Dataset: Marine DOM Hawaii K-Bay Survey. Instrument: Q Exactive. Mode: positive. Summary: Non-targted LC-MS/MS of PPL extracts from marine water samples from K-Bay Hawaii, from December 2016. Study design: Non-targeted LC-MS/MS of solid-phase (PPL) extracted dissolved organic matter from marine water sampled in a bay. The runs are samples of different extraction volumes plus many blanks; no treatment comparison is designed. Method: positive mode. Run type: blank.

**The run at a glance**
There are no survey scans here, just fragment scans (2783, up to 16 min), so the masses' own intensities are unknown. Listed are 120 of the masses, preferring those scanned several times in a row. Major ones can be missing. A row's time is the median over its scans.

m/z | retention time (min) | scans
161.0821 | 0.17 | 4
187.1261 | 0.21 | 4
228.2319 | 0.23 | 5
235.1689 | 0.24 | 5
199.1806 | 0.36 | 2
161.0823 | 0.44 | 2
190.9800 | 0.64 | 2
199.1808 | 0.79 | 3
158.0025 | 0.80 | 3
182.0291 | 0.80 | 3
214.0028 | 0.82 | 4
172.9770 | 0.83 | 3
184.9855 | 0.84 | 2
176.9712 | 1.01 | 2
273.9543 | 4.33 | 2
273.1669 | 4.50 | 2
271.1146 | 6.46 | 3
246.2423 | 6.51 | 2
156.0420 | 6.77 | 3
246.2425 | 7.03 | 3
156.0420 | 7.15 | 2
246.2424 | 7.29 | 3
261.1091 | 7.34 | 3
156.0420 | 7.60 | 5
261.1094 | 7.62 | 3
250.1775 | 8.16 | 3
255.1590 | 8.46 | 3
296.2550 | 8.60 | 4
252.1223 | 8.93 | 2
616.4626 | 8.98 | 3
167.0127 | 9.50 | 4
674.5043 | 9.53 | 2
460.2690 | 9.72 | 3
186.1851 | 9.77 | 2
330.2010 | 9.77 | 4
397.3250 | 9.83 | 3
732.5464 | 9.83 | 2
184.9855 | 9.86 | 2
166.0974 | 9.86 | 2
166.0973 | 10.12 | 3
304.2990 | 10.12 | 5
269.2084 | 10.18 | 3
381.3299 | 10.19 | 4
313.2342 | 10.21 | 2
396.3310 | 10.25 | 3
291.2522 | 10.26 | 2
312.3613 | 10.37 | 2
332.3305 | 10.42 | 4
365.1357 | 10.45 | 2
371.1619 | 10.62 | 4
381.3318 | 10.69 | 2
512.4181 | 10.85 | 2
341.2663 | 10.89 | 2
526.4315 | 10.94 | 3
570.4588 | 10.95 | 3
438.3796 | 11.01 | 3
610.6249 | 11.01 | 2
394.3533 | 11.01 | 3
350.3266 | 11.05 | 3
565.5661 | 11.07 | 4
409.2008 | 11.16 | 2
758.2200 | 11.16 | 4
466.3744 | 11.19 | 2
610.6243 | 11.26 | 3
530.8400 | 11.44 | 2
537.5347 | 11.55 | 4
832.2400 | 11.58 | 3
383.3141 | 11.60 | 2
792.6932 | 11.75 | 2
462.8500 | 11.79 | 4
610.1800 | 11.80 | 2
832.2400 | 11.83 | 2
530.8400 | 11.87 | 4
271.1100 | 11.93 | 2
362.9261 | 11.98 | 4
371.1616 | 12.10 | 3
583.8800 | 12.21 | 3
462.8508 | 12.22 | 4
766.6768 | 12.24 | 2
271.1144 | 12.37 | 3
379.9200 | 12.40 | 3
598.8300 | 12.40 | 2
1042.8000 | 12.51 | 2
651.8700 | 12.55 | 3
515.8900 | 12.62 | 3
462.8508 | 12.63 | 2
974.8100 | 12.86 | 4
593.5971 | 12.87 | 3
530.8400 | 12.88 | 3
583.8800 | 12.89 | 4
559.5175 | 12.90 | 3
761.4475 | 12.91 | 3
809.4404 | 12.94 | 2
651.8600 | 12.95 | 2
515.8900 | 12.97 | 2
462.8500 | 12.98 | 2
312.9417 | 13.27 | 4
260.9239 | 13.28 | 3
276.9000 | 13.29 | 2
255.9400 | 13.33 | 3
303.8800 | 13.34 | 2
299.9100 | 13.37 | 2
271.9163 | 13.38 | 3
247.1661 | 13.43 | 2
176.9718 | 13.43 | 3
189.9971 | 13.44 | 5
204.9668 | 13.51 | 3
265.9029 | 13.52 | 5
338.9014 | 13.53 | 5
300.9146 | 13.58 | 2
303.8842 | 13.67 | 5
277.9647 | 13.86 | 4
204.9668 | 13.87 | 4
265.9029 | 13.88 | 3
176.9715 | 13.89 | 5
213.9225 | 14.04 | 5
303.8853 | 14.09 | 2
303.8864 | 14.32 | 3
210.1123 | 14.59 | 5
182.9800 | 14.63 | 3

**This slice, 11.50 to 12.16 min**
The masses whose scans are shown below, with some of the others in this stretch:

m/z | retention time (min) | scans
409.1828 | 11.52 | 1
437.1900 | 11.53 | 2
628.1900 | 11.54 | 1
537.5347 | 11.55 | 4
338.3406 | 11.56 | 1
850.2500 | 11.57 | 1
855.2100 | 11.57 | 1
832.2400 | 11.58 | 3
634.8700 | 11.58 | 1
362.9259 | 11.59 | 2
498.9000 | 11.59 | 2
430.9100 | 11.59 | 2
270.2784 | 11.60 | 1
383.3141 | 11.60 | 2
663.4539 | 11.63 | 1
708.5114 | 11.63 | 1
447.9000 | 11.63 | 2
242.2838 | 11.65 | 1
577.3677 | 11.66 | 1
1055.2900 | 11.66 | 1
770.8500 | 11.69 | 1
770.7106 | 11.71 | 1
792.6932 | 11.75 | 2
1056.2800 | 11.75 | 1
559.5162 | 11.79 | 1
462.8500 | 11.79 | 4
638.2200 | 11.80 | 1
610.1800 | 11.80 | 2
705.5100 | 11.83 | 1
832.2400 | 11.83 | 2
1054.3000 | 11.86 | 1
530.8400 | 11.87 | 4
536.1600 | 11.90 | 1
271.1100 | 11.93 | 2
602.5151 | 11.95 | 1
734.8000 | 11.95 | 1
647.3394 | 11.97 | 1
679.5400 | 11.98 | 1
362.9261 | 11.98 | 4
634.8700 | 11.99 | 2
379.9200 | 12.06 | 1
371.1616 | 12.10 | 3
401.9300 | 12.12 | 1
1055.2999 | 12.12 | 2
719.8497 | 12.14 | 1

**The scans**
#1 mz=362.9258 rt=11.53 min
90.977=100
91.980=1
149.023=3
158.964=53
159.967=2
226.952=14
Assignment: Reads as salt cluster ion. Estimated probability 0.94.

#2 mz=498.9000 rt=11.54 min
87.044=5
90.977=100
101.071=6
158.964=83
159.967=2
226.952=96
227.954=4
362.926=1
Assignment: Reads as salt cluster ion. Estimated probability 0.96.

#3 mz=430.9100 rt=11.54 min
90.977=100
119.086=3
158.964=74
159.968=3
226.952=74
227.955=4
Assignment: Reads as salt cluster ion. Estimated probability 0.80.

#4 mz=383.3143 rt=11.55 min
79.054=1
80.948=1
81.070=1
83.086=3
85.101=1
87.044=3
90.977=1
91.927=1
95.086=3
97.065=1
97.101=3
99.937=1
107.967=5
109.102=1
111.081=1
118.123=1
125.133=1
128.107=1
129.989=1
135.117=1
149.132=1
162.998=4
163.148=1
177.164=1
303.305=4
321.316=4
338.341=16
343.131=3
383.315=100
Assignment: Best ion formula, uncertain: C23H43O4+. The call may need more than this one scan.

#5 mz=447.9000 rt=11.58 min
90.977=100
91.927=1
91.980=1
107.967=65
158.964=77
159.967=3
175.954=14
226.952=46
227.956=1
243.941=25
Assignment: Reads as inorganic or metal-containing ion. Estimated probability 0.80.

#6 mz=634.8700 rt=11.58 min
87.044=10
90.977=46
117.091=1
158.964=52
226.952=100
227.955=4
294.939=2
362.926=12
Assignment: Reads as inorganic or metal-containing ion. Estimated probability 0.80.

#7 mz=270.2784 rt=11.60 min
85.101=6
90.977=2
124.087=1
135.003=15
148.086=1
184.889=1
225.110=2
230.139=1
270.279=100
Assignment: The ion is C17H36NO+. A better scan would help confirm this.

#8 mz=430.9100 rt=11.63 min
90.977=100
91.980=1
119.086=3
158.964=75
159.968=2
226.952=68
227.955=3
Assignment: Reads as salt cluster ion. Estimated probability 0.80.

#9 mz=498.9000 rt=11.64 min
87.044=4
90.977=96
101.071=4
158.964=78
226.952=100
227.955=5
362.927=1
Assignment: Reads as salt cluster ion. Estimated probability 0.96.

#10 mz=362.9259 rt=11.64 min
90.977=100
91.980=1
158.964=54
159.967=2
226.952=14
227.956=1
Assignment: Reads as salt cluster ion. Estimated probability 0.94.

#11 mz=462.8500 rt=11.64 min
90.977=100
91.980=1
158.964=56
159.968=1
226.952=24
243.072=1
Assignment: Reads as salt cluster ion (C4H8O10Cl2Na6K+). Estimated probability 0.87.

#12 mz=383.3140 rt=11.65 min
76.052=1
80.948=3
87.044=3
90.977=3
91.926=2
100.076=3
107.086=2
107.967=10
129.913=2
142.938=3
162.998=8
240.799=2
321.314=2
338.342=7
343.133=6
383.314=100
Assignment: Best ion formula, uncertain: C21H44NaO4+. Another ion of the same compound would help confirm this.

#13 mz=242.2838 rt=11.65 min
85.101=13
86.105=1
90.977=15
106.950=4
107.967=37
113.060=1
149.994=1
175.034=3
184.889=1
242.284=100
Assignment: The ion is C16H36N+.

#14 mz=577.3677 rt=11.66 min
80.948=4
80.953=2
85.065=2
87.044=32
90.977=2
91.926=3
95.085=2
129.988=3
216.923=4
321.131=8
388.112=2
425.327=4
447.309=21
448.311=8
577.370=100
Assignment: Best ion formula, uncertain: C31H54NaO8+.
Assigned peaks:
  85.065 C5H9O+
  87.044 C4H7O2+
  95.085 C7H11+
  321.131 C15H22NaO6+
  425.327 C25H45O5+
  577.370 precursor

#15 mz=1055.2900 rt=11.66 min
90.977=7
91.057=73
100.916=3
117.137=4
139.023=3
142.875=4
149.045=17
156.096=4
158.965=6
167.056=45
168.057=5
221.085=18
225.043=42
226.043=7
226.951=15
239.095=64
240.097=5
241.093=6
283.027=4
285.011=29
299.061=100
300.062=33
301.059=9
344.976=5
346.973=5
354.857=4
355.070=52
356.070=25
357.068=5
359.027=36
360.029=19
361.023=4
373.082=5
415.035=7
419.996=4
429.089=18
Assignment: Reads as siloxane background ion. Estimated probability 0.95.

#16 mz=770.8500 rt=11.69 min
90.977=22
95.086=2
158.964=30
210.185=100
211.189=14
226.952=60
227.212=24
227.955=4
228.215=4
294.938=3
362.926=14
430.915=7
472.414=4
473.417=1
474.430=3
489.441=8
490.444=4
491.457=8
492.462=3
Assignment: Reads as salt cluster ion. Estimated probability 0.54.

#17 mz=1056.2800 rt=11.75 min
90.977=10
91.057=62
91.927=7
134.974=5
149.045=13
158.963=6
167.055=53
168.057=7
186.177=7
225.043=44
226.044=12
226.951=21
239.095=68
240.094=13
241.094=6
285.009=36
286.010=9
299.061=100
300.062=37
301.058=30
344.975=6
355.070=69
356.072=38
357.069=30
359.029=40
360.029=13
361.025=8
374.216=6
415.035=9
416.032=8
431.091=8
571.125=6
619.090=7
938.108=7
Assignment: Reads as siloxane background ion. Estimated probability 0.95.

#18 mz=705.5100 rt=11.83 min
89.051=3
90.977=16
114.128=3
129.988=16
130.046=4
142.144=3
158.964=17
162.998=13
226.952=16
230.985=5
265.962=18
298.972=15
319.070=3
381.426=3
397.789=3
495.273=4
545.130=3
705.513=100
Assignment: The ion is C36H74NaO11+. Another ion of the same compound would help confirm this.

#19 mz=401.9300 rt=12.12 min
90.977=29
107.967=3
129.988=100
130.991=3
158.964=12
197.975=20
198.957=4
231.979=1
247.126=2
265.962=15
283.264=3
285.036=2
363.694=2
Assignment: Reads as inorganic or metal-containing ion. Estimated probability 0.80.

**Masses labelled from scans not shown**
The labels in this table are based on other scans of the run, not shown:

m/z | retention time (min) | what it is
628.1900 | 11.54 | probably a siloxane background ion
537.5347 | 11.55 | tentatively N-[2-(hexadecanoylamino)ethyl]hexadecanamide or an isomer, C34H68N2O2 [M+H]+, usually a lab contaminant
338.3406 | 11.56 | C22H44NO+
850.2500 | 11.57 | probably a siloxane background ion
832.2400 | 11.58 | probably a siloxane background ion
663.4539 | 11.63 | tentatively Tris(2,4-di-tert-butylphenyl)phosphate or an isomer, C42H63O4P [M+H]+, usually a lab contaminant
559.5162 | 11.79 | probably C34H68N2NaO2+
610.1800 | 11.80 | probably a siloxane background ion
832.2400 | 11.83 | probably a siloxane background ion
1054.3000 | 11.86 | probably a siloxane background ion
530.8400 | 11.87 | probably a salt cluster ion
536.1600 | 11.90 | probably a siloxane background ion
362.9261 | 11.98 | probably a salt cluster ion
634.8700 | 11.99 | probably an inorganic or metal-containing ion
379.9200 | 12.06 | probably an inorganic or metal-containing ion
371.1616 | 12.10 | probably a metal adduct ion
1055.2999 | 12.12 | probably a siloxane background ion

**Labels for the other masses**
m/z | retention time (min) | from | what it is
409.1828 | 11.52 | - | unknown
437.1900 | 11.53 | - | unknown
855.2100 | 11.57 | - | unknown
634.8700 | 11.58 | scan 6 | probably an inorganic or metal-containing ion
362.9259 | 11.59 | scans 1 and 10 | probably a salt cluster ion
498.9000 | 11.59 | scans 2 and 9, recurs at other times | probably a salt cluster ion (perhaps background, or a peak's tail)
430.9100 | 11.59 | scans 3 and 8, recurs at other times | probably a salt cluster ion (perhaps background, or a peak's tail)
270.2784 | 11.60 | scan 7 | probably C17H36NO+
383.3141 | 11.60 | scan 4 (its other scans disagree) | tentatively C23H43O4+
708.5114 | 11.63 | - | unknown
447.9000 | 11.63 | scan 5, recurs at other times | probably an inorganic or metal-containing ion (perhaps background, or a peak's tail)
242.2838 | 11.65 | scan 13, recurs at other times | probably C16H36N+ (perhaps background, or a peak's tail)
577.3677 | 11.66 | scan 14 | tentatively C31H54NaO8+
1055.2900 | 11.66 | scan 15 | probably a siloxane background ion
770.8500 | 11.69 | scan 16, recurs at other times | probably a salt cluster ion (perhaps background, or a peak's tail)
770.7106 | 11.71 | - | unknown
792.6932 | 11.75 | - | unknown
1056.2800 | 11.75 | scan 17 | probably a siloxane background ion
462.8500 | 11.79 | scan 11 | probably a salt cluster ion
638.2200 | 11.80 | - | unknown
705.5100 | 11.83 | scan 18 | probably C36H74NaO11+
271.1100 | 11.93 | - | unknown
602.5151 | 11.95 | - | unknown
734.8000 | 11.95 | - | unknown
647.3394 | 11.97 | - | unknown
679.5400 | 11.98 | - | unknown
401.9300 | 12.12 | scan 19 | probably an inorganic or metal-containing ion
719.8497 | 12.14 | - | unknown